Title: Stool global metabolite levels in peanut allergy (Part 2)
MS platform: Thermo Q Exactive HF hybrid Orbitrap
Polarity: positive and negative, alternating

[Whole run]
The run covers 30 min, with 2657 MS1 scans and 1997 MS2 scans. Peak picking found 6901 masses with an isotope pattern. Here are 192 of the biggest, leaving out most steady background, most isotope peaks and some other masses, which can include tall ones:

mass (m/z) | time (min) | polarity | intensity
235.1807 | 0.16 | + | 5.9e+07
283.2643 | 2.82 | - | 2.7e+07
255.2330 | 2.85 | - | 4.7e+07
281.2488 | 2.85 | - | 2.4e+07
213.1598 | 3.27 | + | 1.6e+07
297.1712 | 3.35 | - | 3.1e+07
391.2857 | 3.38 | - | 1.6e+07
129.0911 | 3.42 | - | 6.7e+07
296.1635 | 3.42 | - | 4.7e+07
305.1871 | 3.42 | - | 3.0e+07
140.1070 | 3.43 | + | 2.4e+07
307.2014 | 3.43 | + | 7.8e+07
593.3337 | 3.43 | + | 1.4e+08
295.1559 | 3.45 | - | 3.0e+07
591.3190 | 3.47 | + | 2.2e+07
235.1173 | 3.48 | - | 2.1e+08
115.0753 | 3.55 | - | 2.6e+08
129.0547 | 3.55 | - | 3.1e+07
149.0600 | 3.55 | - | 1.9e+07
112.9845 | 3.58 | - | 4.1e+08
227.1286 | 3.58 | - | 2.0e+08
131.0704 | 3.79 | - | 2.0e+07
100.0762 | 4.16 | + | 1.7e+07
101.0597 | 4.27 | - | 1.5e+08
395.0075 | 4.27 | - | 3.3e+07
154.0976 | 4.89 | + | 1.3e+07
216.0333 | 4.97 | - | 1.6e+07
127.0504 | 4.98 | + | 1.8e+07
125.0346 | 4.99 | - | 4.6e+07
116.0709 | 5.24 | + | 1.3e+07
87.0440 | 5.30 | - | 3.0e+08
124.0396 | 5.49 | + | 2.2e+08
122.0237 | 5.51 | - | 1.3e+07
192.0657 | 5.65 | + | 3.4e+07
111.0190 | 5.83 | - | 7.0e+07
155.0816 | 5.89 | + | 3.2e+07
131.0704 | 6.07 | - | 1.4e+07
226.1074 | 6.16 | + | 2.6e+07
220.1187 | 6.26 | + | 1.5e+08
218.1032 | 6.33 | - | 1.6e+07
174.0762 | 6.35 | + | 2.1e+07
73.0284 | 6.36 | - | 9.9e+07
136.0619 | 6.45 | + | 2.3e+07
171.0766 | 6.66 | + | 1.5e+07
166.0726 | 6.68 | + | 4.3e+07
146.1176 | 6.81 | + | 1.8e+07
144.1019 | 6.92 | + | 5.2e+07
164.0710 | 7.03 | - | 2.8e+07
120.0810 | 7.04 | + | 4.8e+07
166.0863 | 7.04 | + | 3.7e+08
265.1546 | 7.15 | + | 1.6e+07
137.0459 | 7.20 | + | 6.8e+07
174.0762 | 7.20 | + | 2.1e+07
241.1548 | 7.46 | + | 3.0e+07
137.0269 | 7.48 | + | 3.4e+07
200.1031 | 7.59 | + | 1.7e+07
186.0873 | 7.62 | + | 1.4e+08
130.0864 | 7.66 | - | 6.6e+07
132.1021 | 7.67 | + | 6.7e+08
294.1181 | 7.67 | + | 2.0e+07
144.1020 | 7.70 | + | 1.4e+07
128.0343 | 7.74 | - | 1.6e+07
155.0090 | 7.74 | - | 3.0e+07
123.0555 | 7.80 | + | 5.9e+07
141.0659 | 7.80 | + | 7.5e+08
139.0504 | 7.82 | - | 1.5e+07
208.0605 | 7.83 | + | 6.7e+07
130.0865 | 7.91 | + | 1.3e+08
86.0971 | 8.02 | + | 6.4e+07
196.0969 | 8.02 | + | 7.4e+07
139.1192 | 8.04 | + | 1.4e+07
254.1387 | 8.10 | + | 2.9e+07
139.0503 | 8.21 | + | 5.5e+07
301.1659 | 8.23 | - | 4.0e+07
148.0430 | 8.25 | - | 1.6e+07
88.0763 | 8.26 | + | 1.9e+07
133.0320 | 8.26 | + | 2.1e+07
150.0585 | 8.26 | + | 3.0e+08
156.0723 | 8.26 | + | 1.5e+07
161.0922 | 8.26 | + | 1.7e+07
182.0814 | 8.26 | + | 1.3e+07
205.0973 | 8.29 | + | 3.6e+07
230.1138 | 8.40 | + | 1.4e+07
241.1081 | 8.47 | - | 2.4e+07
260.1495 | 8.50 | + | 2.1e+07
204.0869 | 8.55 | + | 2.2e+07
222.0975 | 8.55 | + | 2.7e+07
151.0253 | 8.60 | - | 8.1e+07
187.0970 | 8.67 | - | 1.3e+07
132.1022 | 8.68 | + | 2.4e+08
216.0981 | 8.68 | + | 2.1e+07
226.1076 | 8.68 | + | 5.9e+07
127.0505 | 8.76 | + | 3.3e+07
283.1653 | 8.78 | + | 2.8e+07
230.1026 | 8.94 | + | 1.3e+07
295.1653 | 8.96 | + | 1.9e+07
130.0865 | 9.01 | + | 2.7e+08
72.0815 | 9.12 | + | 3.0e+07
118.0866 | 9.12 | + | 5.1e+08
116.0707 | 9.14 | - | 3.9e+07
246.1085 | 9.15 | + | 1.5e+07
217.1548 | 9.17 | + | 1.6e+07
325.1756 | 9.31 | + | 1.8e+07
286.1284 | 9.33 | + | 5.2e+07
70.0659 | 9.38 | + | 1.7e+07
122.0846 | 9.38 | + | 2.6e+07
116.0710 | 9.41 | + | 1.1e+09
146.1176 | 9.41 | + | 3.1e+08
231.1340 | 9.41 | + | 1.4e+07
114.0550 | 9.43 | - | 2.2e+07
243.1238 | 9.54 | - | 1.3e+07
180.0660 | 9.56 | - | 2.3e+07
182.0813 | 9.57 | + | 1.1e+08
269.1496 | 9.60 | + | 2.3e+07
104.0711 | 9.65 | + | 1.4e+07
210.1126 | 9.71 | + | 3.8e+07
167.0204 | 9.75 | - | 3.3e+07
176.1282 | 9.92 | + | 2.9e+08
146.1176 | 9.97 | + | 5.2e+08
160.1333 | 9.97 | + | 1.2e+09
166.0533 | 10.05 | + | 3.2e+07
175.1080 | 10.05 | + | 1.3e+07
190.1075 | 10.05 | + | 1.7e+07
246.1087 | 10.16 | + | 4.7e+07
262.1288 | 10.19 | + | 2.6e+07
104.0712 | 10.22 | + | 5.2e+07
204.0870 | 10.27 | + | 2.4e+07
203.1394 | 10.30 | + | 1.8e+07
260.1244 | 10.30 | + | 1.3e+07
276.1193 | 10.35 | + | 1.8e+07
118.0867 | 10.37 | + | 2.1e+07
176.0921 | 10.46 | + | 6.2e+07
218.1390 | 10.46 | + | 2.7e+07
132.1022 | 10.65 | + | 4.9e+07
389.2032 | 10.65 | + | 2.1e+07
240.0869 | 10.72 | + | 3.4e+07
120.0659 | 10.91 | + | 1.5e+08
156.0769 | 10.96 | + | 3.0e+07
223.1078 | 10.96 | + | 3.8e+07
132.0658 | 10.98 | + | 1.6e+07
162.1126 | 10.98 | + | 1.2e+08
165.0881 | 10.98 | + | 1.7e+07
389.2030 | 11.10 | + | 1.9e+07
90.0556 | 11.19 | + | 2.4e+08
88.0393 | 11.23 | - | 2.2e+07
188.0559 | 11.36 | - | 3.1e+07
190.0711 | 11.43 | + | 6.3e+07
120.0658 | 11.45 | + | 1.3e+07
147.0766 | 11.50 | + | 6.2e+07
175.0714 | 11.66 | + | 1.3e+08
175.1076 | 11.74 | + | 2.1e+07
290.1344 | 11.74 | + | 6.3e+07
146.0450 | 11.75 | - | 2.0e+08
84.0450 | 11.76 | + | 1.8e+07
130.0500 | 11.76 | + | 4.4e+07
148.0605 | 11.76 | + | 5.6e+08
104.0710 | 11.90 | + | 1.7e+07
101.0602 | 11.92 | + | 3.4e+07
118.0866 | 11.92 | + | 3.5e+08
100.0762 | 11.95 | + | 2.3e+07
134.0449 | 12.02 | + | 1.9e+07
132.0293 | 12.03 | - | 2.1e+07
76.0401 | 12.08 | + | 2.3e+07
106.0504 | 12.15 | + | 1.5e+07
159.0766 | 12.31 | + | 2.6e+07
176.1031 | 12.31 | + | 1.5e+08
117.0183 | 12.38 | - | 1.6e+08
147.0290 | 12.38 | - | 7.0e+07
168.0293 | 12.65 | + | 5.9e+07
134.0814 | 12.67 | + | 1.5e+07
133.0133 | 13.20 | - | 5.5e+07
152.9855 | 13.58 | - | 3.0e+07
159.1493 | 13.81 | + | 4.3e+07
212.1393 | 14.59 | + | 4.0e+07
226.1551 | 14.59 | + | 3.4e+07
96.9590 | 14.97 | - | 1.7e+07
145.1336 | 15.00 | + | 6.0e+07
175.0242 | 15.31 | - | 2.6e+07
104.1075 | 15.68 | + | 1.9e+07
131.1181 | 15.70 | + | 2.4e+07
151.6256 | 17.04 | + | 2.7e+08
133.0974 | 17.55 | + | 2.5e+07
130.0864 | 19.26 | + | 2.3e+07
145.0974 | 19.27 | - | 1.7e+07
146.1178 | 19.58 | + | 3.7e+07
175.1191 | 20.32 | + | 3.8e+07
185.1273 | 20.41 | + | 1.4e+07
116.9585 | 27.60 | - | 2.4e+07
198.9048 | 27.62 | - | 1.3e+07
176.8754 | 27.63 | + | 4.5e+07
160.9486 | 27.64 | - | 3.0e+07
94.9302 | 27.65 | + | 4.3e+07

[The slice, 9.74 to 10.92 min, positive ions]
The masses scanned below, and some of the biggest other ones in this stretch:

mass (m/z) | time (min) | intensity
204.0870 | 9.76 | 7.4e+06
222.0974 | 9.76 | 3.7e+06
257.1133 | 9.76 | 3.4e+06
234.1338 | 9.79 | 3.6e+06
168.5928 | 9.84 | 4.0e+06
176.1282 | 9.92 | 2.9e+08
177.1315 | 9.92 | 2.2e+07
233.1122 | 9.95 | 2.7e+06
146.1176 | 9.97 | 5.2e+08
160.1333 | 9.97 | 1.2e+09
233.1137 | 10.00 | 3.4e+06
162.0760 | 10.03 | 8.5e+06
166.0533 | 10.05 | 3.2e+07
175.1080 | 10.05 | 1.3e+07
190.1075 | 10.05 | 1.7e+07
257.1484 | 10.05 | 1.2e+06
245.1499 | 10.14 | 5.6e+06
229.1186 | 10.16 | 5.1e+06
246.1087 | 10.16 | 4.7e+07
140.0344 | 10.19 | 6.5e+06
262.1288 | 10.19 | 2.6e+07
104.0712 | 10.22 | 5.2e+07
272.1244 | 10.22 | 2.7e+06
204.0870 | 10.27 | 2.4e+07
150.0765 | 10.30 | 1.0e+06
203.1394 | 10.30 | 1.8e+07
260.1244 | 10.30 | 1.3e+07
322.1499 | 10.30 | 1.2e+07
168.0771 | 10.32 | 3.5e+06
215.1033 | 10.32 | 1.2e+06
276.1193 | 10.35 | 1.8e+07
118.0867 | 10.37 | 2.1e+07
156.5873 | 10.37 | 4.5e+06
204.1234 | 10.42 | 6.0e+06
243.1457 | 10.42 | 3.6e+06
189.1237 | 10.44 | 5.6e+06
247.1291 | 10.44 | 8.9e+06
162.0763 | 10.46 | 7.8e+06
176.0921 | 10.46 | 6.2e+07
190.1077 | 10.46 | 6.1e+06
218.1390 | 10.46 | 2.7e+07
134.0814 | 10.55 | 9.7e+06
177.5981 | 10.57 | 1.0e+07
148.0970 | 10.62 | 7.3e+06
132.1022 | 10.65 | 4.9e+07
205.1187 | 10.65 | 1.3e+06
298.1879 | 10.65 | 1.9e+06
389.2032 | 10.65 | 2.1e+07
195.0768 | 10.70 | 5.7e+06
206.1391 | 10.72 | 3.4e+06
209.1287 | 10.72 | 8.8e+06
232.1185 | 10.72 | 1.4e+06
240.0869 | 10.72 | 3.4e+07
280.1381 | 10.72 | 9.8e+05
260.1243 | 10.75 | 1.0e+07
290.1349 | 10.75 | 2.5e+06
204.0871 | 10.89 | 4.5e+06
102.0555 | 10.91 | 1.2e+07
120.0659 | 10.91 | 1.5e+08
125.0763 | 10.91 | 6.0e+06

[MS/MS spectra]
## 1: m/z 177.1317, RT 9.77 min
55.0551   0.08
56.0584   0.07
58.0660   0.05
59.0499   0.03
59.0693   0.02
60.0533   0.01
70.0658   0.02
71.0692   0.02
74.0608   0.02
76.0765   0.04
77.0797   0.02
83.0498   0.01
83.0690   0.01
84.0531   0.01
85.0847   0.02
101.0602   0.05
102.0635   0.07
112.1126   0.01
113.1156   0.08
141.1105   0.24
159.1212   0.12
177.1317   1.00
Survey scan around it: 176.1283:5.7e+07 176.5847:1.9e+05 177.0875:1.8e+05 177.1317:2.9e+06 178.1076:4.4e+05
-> The ion is C8H18NO3+. The selected precursor is its M+1 isotope peak.

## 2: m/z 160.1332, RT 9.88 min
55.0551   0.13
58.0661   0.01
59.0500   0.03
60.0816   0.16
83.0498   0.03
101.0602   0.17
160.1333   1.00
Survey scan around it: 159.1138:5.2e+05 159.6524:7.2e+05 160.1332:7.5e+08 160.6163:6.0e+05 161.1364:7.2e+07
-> The ion is C8H18NO2+.
Annotated peaks: 160.1333: C8H18NO2+ precursor; 101.0602: C5H9O2+ (loss of C3H9N); 83.0498: C5H7O+; 60.0816: C3H10N+; 59.0500: C3H7O+; 55.0551: C4H7+

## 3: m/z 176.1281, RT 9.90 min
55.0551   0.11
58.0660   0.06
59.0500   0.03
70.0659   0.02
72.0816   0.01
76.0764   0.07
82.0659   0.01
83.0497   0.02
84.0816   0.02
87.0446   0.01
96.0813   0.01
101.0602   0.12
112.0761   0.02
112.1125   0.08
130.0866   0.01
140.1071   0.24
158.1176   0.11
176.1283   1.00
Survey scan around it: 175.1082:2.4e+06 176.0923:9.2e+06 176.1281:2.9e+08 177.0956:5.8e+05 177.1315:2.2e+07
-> [M+H]+ of C8H17NO3; best candidate, uncertain: 5-(2-hydroxypropylamino)pentanoic acid, CC(O)CNCCCCC(=O)O.
Annotated peaks: 176.1283: C8H18NO3+ precursor; 158.1176: C8H16NO2+ (loss of H2O); 140.1071: C8H14NO+ (loss of 2 H2O); 130.0866: C6H12NO2+ (loss of C2H6O); 112.1125: C7H14N+ (loss of CH2O2 + H2O); 112.0761: C6H10NO+; 101.0602: C5H9O2+ (loss of C3H9NO); 87.0446: C4H7O2+ (loss of C4H11NO); 84.0816: C5H10N+ (loss of C3H8O3); 83.0497: C5H7O+; 82.0659: C5H8N+; 76.0764: C3H10NO+; 72.0816: C4H10N+; 70.0659: C4H8N+; 59.0500: C3H7O+; 58.0660: C3H8N+; 55.0551: C4H7+
Candidates for C8H17NO3 [M+H]+, with the chance of each: 5-(2-hydroxypropylamino)pentanoic acid, CC(O)CNCCCCC(=O)O, p=65%; not listed, p=35%

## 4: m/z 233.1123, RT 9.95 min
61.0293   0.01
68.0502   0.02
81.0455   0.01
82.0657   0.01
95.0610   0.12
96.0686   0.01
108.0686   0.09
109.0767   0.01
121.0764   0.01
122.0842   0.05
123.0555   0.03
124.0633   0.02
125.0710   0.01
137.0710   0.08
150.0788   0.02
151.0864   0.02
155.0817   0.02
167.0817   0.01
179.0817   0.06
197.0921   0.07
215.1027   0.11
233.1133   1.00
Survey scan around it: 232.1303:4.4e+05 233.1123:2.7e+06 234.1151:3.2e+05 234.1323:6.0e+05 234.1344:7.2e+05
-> Ion C9H17N2O5+, likely [M+H]+ of C9H16N2O5; structure open.
Annotated peaks: 233.1133: C9H17N2O5+ precursor; 215.1027: C9H15N2O4+ (loss of H2O); 197.0921: C9H13N2O3+ (loss of 2 H2O); 179.0817: C9H11N2O2+ (loss of 3 H2O); 167.0817: C8H11N2O2+; 155.0817: C7H11N2O2+ (loss of C2H6O3); 151.0864: C8H11N2O+; 150.0788: C8H10N2O+•; 137.0710: C7H9N2O+; 125.0710: C6H9N2O+; 124.0633: C6H8N2O+•; 123.0555: C6H7N2O+; 122.0842: C7H10N2+•; 121.0764: C7H9N2+; 109.0767: C6H9N2+; 108.0686: C6H8N2+•; 95.0610: C5H7N2+; 82.0657: C5H8N+; 81.0455: C4H5N2+; 68.0502: C4H6N+; 61.0293: C2H5O2+
Candidates for C9H16N2O5 [M+H]+, with the chance of each: CC(O)c1ncc(C(O)C(O)C(O)CO)[nH]1, p=38%; not listed, p=62%

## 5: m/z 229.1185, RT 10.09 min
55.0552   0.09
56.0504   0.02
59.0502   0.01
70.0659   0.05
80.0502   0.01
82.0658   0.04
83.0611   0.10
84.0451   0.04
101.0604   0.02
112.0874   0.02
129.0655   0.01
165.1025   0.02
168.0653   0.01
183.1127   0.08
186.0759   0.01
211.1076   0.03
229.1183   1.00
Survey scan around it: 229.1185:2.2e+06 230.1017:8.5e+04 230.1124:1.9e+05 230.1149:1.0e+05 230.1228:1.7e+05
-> Ion C10H17N2O4+, likely [M+H]+ of C10H16N2O4; structure open.
Annotated peaks: 229.1183: C10H17N2O4+ precursor; 211.1076: C10H15N2O3+ (loss of H2O); 186.0759: C8H12NO4+ (loss of C2H5N); 183.1127: C9H15N2O2+ (loss of CH2O2); 168.0653: C8H10NO3+ (loss of C2H7NO); 165.1025: C9H13N2O+ (loss of CH2O2 + H2O); 129.0655: C5H9N2O2+; 101.0604: C5H9O2+; 84.0451: C4H6NO+; 83.0611: C4H7N2+; 82.0658: C5H8N+; 80.0502: C5H6N+; 70.0659: C4H8N+; 59.0502: C3H7O+; 56.0504: C3H6N+; 55.0552: C4H7+

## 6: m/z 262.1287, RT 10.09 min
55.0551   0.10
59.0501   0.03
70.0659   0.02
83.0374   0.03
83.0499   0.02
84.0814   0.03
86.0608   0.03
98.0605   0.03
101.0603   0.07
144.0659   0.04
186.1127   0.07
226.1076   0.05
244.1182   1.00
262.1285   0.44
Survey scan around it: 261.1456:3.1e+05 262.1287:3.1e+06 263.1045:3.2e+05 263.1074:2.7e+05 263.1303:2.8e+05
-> Ion C11H20NO6+, likely [M+H]+ of C11H19NO6; structure open.
Annotated peaks: 262.1285: C11H20NO6+ precursor; 244.1182: C11H18NO5+ (loss of H2O); 226.1076: C11H16NO4+ (loss of 2 H2O); 186.1127: C9H16NO3+ (loss of C2H4O3); 144.0659: C6H10NO3+; 101.0603: C5H9O2+; 55.0551: C4H7+

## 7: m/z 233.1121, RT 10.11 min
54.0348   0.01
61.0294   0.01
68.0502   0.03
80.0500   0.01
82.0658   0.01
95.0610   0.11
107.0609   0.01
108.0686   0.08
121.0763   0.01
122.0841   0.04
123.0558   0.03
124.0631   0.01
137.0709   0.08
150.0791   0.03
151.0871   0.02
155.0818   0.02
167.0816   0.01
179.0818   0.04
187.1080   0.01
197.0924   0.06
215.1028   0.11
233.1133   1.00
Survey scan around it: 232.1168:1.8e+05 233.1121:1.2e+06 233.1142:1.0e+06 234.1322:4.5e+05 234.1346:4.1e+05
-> Ion C9H17N2O5+, likely [M+H]+ of C9H16N2O5; structure open.
Annotated peaks: 233.1133: C9H17N2O5+ precursor; 215.1028: C9H15N2O4+ (loss of H2O); 197.0924: C9H13N2O3+ (loss of 2 H2O); 187.1080: C8H15N2O3+ (loss of CH2O2); 179.0818: C9H11N2O2+ (loss of 3 H2O); 167.0816: C8H11N2O2+; 155.0818: C7H11N2O2+ (loss of C2H6O3); 151.0871: C8H11N2O+; 150.0791: C8H10N2O+•; 137.0709: C7H9N2O+; 123.0558: C6H7N2O+; 122.0841: C7H10N2+•; 121.0763: C7H9N2+; 108.0686: C6H8N2+•; 107.0609: C6H7N2+; 95.0610: C5H7N2+; 82.0658: C5H8N+; 80.0500: C5H6N+; 68.0502: C4H6N+; 61.0294: C2H5O2+; 54.0348: C3H4N+
Candidates for C9H16N2O5 [M+H]+, with the chance of each: CC(O)c1ncc(C(O)C(O)C(O)CO)[nH]1, p=38%; not listed, p=62%

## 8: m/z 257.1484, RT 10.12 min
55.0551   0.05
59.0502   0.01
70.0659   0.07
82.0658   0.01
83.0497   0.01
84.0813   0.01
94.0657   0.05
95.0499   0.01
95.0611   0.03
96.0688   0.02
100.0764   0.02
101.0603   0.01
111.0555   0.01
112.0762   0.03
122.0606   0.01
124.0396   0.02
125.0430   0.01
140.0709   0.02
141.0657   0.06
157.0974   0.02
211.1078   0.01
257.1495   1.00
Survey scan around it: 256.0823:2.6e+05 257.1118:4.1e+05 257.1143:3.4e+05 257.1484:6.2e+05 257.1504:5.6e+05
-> Ion formula probably C12H21N2O4+. Another ion of the same compound would help confirm this. The spectrum may be mixed.
Annotated peaks: 257.1495: C12H21N2O4+ precursor; 211.1078: C10H15N2O3+ (loss of C2H6O); 157.0974: C7H13N2O2+; 141.0657: C6H9N2O2+; 140.0709: C7H10NO2+; 124.0396: C6H6NO2+; 122.0606: C7H8NO+; 112.0762: C6H10NO+; 111.0555: C5H7N2O+; 101.0603: C5H9O2+; 100.0764: C5H10NO+; 95.0611: C5H7N2+; 95.0499: C6H7O+; 94.0657: C6H8N+; 84.0813: C5H10N+; 83.0497: C5H7O+; 82.0658: C5H8N+; 70.0659: C4H8N+; 59.0502: C3H7O+; 55.0551: C4H7+

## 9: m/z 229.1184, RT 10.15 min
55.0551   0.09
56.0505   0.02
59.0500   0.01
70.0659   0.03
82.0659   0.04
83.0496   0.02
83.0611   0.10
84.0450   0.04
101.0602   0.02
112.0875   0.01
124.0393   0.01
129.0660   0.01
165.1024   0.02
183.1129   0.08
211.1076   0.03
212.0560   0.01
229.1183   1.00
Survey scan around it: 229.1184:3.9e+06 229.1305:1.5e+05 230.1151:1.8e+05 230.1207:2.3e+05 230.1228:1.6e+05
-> Ion C10H17N2O4+, likely [M+H]+ of C10H16N2O4; structure open.
Annotated peaks: 229.1183: C10H17N2O4+ precursor; 211.1076: C10H15N2O3+ (loss of H2O); 183.1129: C9H15N2O2+ (loss of CH2O2); 165.1024: C9H13N2O+ (loss of CH2O2 + H2O); 129.0660: C5H9N2O2+; 124.0393: C6H6NO2+; 101.0602: C5H9O2+; 84.0450: C4H6NO+; 83.0611: C4H7N2+; 83.0496: C5H7O+; 82.0659: C5H8N+; 70.0659: C4H8N+; 59.0500: C3H7O+; 56.0505: C3H6N+; 55.0551: C4H7+

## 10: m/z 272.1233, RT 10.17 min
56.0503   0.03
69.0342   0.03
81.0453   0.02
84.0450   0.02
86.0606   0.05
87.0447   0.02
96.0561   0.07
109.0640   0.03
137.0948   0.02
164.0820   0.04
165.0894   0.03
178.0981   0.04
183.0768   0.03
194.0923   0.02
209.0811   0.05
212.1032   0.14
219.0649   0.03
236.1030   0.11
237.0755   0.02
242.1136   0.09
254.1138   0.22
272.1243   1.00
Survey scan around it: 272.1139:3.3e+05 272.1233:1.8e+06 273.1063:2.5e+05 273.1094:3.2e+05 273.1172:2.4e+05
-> Mass differences fit H2O to 254.1138, CH2O to 242.1136, 2 H2O to 236.1030, C2H4O2 to 212.1032. Ranked ion formulas (unconfirmed): C11H18N3O5+ 0.82. If right, neutral C11H17N3O5, [M+H]+. If C11H18N3O5+: fragment formulas: 254.1138 C11H16N3O4+, 242.1136 C10H16N3O4+, 236.1030 C11H14N3O3+, 212.1032 C9H14N3O3+, 194.0923 C9H12N3O2+, 183.0768 C8H11N2O3+, 178.0981 C9H12N3O+, 164.0820 C8H10N3O+, 96.0561 C4H6N3+, 87.0447 C4H7O2+, 86.0606 C4H8NO+, 84.0450 C4H6NO+, 81.0453 C4H5N2+, 69.0342 C4H5O+, 56.0503 C3H6N+. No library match.

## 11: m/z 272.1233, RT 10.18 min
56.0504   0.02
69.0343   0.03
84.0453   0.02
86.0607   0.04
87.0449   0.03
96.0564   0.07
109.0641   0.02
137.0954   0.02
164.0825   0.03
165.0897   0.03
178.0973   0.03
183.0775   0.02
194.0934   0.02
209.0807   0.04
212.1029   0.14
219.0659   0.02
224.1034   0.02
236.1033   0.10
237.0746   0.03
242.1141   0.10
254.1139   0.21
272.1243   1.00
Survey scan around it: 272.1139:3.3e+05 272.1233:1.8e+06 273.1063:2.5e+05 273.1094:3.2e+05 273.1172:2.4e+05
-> Mass differences fit H2O to 254.1139, CH2O to 242.1141, 2 H2O to 236.1033, C2H4O2 to 212.1029. Ranked ion formulas (unconfirmed): C11H18N3O5+ 0.79. If right, neutral C11H17N3O5, [M+H]+. If C11H18N3O5+: peaks explained: 254.1139 C11H16N3O4+, 242.1141 C10H16N3O4+, 236.1033 C11H14N3O3+, 224.1034 C10H14N3O3+, 212.1029 C9H14N3O3+, 194.0934 C9H12N3O2+, 183.0775 C8H11N2O3+, 178.0973 C9H12N3O+, 164.0825 C8H10N3O+, 109.0641 C7H9O+, 96.0564 C4H6N3+, 87.0449 C4H7O2+, 86.0607 C4H8NO+, 84.0453 C4H6NO+, 69.0343 C4H5O+, 56.0504 C3H6N+. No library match.

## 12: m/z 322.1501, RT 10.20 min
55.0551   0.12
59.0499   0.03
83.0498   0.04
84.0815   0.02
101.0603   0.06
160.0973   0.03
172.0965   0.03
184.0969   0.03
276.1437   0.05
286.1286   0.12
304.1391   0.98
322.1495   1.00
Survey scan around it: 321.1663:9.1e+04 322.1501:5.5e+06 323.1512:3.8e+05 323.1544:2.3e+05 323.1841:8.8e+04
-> Ion C13H24NO8+, likely [M+H]+ of C13H23NO8; structure open.
Annotated peaks: 322.1495: C13H24NO8+ precursor; 304.1391: C13H22NO7+ (loss of H2O); 286.1286: C13H20NO6+ (loss of 2 H2O); 276.1437: C12H22NO6+ (loss of CH2O2); 101.0603: C5H9O2+; 55.0551: C4H7+

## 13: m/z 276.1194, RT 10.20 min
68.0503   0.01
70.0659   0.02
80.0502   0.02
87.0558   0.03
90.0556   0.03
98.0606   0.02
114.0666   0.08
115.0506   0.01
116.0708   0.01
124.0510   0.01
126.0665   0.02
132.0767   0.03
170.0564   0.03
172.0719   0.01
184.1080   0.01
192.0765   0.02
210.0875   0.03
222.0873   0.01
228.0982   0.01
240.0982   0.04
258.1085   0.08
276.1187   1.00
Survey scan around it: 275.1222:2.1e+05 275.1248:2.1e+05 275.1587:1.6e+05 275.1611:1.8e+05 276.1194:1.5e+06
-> The ion is C10H18N3O6+.
Annotated peaks: 276.1187: C10H18N3O6+ precursor; 258.1085: C10H16N3O5+ (loss of H2O); 240.0982: C10H14N3O4+ (loss of 2 H2O); 228.0982: C9H14N3O4+ (loss of CH4O2); 222.0873: C10H12N3O3+ (loss of 3 H2O); 210.0875: C9H12N3O3+; 192.0765: C9H10N3O2+; 184.1080: C8H14N3O2+ (loss of C2H4O4); 172.0719: C6H10N3O3+; 170.0564: C6H8N3O3+; 132.0767: C4H10N3O2+; 126.0665: C5H8N3O+; 124.0510: C5H6N3O+; 115.0506: C4H7N2O2+; 114.0666: C4H8N3O+; 98.0606: C5H8NO+; 90.0556: C3H8NO2+; 87.0558: C3H7N2O+; 80.0502: C5H6N+; 70.0659: C4H8N+; 68.0503: C4H6N+

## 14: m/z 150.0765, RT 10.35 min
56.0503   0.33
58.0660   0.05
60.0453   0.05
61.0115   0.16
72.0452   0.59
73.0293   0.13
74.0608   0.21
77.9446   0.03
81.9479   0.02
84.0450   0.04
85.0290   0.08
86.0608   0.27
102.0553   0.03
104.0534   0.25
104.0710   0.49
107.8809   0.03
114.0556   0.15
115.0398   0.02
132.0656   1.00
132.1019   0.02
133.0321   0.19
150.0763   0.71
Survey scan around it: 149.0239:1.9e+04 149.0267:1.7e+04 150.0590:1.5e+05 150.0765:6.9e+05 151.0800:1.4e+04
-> Ion C5H12NO4+, likely [M+H]+ of C5H11NO4; structure open.
Annotated peaks: 150.0763: C5H12NO4+ precursor; 132.0656: C5H10NO3+ (loss of H2O); 114.0556: C5H8NO2+ (loss of 2 H2O); 104.0710: C4H10NO2+ (loss of CH2O2); 86.0608: C4H8NO+ (loss of CH2O2 + H2O); 85.0290: C4H5O2+; 74.0608: C3H8NO+ (loss of C2H4O3); 73.0293: C3H5O2+ (loss of C2H7NO2); 72.0452: C3H6NO+ (loss of C2H6O3); 60.0453: C2H6NO+ (loss of C3H6O3); 58.0660: C3H8N+ (loss of C2H4O4); 56.0503: C3H6N+ (loss of C2H6O4)
Candidates for C5H11NO4 [M+H]+, with the chance of each: 3-amino-5-(hydroxymethyl)oxolane-2,4-diol, NC1C(O)OC(CO)C1O, p=15%; 4-amino-4-deoxy-arabinopyranose, NC1COC(O)C(O)C1O, p=10%; 3-amino-2,4,5-trihydroxypentanal, NC(C(O)C=O)C(O)CO, p=10%; 2-amino-3,4,5-trihydroxypentanal, NC(C=O)C(O)C(O)CO, p=6%; 5-iminopentane-1,2,3,4-tetrol, N=CC(O)C(O)C(O)CO, p=4%; not listed, p=55%

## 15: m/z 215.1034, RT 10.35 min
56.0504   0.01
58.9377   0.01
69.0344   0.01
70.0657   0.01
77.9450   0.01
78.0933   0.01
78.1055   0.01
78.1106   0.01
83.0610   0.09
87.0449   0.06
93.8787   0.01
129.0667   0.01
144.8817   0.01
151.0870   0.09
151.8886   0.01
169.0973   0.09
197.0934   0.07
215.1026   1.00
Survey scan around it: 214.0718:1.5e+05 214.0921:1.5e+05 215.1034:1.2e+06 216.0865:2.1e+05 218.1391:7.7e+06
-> Ion formula probably C9H15N2O4+.
Annotated peaks: 215.1026: C9H15N2O4+ precursor; 169.0973: C8H13N2O2+ (loss of CH2O2); 151.0870: C8H11N2O+ (loss of CH2O2 + H2O); 129.0667: C5H9N2O2+ (loss of C4H6O2); 87.0449: C4H7O2+; 83.0610: C4H7N2+; 70.0657: C4H8N+; 69.0344: C4H5O+; 56.0504: C3H6N+

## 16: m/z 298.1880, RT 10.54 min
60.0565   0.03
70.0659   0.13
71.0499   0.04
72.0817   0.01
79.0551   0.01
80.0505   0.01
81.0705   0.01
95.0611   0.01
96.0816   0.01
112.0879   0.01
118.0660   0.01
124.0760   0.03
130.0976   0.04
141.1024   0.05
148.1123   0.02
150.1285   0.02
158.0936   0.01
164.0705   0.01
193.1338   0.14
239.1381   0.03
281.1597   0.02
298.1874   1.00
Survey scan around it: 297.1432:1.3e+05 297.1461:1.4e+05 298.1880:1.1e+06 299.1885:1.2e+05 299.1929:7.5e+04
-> Ion formula probably C13H24N5O3+. The call may need more than this one scan.
Annotated peaks: 298.1874: C13H24N5O3+ precursor; 239.1381: C10H17N5O2+•; 193.1338: C11H17N2O+; 164.0705: C9H10NO2+; 158.0936: C6H12N3O2+; 150.1285: C10H16N+; 148.1123: C10H14N+; 141.1024: C7H13N2O+; 130.0976: C5H12N3O+; 124.0760: C7H10NO+; 118.0660: C8H8N+; 112.0879: C5H10N3+; 96.0816: C6H10N+; 95.0611: C5H7N2+; 81.0705: C6H9+; 80.0505: C5H6N+; 79.0551: C6H7+; 72.0817: C4H10N+; 71.0499: C4H7O+; 70.0659: C4H8N+

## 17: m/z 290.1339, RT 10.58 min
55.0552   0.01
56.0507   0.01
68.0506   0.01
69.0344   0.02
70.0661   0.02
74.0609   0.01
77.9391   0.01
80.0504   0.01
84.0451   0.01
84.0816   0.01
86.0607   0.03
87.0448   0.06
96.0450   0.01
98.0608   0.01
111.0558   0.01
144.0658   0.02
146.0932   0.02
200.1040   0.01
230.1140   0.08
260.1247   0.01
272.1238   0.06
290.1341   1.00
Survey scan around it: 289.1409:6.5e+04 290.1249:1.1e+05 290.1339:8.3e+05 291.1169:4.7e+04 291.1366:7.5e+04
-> Ion formula probably C11H20N3O6+.
Annotated peaks: 290.1341: C11H20N3O6+ precursor; 272.1238: C11H18N3O5+ (loss of H2O); 260.1247: C10H18N3O5+ (loss of CH2O); 230.1140: C9H16N3O4+ (loss of C2H4O2); 200.1040: C8H14N3O3+ (loss of C3H6O3); 146.0932: C5H12N3O2+; 144.0658: C6H10NO3+; 111.0558: C5H7N2O+; 98.0608: C5H8NO+; 96.0450: C5H6NO+; 87.0448: C4H7O2+; 86.0607: C4H8NO+; 84.0816: C5H10N+; 84.0451: C4H6NO+; 80.0504: C5H6N+; 74.0609: C3H8NO+; 70.0661: C4H8N+; 69.0344: C4H5O+; 55.0552: C4H7+

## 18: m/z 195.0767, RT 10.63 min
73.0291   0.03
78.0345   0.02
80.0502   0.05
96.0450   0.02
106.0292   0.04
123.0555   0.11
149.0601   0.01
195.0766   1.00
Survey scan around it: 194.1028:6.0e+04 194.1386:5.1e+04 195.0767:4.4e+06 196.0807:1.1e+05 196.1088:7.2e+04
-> Ion C9H11N2O3+, likely [M]+ of C9H11N2O3; structure open. Likely class: Pyridines and derivatives.
Annotated peaks: 195.0766: C9H11N2O3+ precursor; 123.0555: C6H7N2O+ (loss of C3H4O2); 106.0292: C6H4NO+ (loss of C3H7NO2); 96.0450: C5H6NO+ (loss of C4H5NO2); 80.0502: C5H6N+; 78.0345: C5H4N+; 73.0291: C3H5O2+
Candidates for C9H11N2O3 [M]+, with the chance of each: 3-(3-carbamoylpyridin-1-ium-1-yl)propanoic acid, NC(=O)c1ccc[n+](CCC(=O)O)c1, p=46%; not listed, p=54%

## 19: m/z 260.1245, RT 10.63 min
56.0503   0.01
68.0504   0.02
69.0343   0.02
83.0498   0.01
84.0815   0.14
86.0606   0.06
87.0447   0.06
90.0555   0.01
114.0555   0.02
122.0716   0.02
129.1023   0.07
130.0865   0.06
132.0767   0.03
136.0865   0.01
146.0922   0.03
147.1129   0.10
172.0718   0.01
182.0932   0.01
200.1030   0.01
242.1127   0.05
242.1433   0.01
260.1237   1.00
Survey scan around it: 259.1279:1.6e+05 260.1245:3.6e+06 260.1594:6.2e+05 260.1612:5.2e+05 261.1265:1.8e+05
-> Ion C10H18N3O5+, likely [M+H]+ of C10H17N3O5; structure open.
Annotated peaks: 260.1237: C10H18N3O5+ precursor; 242.1127: C10H16N3O4+ (loss of H2O); 200.1030: C8H14N3O3+ (loss of C2H4O2); 147.1129: C6H15N2O2+; 146.0922: C5H12N3O2+; 132.0767: C4H10N3O2+; 130.0865: C6H12NO2+; 129.1023: C6H13N2O+; 122.0716: C6H8N3+; 114.0555: C5H8NO2+; 90.0555: C3H8NO2+; 87.0447: C4H7O2+; 86.0606: C4H8NO+; 84.0815: C5H10N+; 83.0498: C5H7O+; 69.0343: C4H5O+; 68.0504: C4H6N+; 56.0503: C3H6N+

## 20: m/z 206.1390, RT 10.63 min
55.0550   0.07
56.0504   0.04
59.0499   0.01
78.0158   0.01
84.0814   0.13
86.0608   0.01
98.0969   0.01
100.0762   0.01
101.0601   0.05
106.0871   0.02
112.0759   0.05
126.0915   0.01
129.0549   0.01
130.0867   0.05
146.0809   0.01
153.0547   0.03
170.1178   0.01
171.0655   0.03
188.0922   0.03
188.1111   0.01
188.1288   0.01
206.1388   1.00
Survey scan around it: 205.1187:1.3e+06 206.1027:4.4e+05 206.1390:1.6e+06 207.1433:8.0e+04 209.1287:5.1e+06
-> The ion is C9H20NO4+.
Annotated peaks: 206.1388: C9H20NO4+ precursor; 188.1288: C9H18NO3+ (loss of H2O); 170.1178: C9H16NO2+ (loss of 2 H2O); 146.0809: C6H12NO3+ (loss of C3H8O); 130.0867: C6H12NO2+ (loss of C3H8O2); 129.0549: C6H9O3+; 126.0915: C7H12NO+; 112.0759: C6H10NO+; 106.0871: C4H12NO2+; 101.0601: C5H9O2+; 100.0762: C5H10NO+; 98.0969: C6H12N+; 86.0608: C4H8NO+; 84.0814: C5H10N+; 59.0499: C3H7O+; 56.0504: C3H6N+; 55.0550: C4H7+

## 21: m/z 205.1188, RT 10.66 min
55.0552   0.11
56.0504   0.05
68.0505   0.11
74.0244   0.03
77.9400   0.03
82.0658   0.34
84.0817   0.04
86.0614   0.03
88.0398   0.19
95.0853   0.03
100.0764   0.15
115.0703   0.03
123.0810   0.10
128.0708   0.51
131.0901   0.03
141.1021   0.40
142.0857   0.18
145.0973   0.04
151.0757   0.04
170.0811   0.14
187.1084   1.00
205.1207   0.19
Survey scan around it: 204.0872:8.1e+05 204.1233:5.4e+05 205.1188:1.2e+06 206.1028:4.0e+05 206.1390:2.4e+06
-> Ion C8H17N2O4+, likely [M+H]+ of C8H16N2O4; structure open.
Annotated peaks: 205.1207: C8H17N2O4+ precursor; 187.1084: C8H15N2O3+ (loss of H2O); 170.0811: C8H12NO3+ (loss of H2O + NH3); 142.0857: C7H12NO2+ (loss of CH5NO2); 141.1021: C7H13N2O+ (loss of CH2O2 + H2O); 128.0708: C6H10NO2+ (loss of C2H7NO2); 100.0764: C5H10NO+; 88.0398: C3H6NO2+; 82.0658: C5H8N+; 68.0505: C4H6N+; 56.0504: C3H6N+; 55.0552: C4H7+
Candidates for C8H16N2O4 [M+H]+, with the chance of each: N6-Acetyl-5S-hydroxy-lysine, CC(=O)NCC(O)CCC(N)C(=O)O, p=33%; not listed, p=67%

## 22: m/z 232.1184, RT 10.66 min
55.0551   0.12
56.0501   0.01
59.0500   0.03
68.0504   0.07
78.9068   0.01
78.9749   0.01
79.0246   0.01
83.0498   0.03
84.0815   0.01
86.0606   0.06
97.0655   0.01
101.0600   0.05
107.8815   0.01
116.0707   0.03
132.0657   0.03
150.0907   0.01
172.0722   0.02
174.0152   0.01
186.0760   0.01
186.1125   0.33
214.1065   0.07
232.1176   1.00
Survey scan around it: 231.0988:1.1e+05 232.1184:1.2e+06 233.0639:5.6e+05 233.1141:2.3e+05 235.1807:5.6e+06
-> The ion is C10H18NO5+.
Annotated peaks: 232.1176: C10H18NO5+ precursor; 186.1125: C9H16NO3+ (loss of CH2O2); 132.0657: C5H10NO3+; 116.0707: C5H10NO2+; 101.0600: C5H9O2+; 86.0606: C4H8NO+; 83.0498: C5H7O+; 68.0504: C4H6N+; 59.0500: C3H7O+; 55.0551: C4H7+

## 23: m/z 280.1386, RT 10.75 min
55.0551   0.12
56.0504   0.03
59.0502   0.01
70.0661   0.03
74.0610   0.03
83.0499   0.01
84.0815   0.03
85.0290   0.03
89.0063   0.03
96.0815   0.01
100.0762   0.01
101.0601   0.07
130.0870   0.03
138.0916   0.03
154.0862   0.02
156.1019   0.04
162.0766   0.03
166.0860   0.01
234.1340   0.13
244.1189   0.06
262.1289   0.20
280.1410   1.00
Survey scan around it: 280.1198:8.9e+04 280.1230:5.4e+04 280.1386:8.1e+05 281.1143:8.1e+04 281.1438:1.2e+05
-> Ion C11H22NO7+, likely [M+H]+ of C11H21NO7; structure open.
Annotated peaks: 280.1410: C11H22NO7+ precursor; 262.1289: C11H20NO6+ (loss of H2O); 244.1189: C11H18NO5+ (loss of 2 H2O); 234.1340: C10H20NO5+ (loss of CH2O2); 166.0860: C9H12NO2+; 162.0766: C6H12NO4+; 156.1019: C8H14NO2+; 154.0862: C8H12NO2+; 138.0916: C8H12NO+; 130.0870: C6H12NO2+; 101.0601: C5H9O2+; 100.0762: C5H10NO+; 96.0815: C6H10N+; 85.0290: C4H5O2+; 84.0815: C5H10N+; 83.0499: C5H7O+; 74.0610: C3H8NO+; 70.0661: C4H8N+; 59.0502: C3H7O+; 56.0504: C3H6N+; 55.0551: C4H7+

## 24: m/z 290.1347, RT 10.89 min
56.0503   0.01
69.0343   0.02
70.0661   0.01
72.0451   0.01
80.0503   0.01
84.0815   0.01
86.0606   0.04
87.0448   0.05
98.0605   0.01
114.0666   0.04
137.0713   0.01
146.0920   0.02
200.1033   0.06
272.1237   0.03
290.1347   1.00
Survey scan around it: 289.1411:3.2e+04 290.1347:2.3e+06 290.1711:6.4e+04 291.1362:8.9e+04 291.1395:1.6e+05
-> Ion formula probably C11H20N3O6+.
Annotated peaks: 290.1347: C11H20N3O6+ precursor; 272.1237: C11H18N3O5+ (loss of H2O); 200.1033: C8H14N3O3+ (loss of C3H6O3); 146.0920: C5H12N3O2+; 137.0713: C7H9N2O+; 114.0666: C4H8N3O+; 98.0605: C5H8NO+; 87.0448: C4H7O2+; 86.0606: C4H8NO+; 84.0815: C5H10N+; 80.0503: C5H6N+; 72.0451: C3H6NO+; 70.0661: C4H8N+; 69.0343: C4H5O+; 56.0503: C3H6N+

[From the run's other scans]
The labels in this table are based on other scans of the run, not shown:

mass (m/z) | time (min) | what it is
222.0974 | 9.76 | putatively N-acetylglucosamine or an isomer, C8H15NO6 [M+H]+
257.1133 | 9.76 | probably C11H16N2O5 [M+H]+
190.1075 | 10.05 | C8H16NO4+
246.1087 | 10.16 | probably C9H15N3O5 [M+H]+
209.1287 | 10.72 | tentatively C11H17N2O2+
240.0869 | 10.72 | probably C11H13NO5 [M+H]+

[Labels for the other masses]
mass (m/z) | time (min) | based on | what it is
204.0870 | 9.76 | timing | probably [M+H-H2O]+ of the molecule that gives 222.0974 (putatively N-acetylglucosamine or an isomer)
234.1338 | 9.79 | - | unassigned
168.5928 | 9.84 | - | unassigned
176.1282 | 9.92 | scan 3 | tentatively 5-(2-hydroxypropylamino)pentanoic acid, C8H17NO3 [M+H]+
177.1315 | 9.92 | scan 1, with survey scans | probably an isotope peak of 176.1282
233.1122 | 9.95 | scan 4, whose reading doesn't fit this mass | unassigned
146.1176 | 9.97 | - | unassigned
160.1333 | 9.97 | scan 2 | C8H18NO2+
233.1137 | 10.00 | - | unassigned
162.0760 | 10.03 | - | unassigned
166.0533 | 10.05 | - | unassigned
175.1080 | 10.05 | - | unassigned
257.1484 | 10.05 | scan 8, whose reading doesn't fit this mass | unassigned
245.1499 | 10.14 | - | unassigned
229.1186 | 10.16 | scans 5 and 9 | probably C10H16N2O4 [M+H]+
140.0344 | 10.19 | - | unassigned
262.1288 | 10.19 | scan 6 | probably C11H19NO6 [M+H]+
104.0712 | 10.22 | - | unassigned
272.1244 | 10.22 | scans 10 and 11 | unassigned
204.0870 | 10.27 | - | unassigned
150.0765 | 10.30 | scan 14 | probably C5H11NO4 [M+H]+
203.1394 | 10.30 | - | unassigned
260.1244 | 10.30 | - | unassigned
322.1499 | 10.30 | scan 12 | probably C13H23NO8 [M+H]+
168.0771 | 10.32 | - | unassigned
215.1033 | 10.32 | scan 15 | tentatively C9H15N2O4+
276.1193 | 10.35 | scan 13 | C10H18N3O6+
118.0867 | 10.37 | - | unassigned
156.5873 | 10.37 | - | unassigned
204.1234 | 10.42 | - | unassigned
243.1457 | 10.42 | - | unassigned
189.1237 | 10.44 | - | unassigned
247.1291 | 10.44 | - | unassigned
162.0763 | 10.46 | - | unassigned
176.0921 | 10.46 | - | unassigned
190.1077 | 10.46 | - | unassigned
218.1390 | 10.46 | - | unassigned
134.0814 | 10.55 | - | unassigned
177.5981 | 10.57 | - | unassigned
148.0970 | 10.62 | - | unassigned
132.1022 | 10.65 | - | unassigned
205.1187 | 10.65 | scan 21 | probably C8H16N2O4 [M+H]+
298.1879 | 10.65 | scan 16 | tentatively C13H24N5O3+
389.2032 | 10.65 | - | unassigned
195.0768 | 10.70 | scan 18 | probably C9H11N2O3 [M]+
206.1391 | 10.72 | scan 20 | C9H20NO4+
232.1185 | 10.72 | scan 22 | C10H18NO5+
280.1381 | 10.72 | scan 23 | probably C11H21NO7 [M+H]+
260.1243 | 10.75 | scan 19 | probably C10H17N3O5 [M+H]+
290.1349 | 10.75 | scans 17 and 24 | tentatively C11H20N3O6+
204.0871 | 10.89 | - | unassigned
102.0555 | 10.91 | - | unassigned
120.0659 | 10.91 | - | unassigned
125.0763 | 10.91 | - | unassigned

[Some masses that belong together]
- At 9.76 min, 2 masses probably come from one molecule, putatively N-acetylglucosamine or an isomer (C8H15NO6): 222.0974 [M+H]+ and 204.0870 [M+H-H2O]+.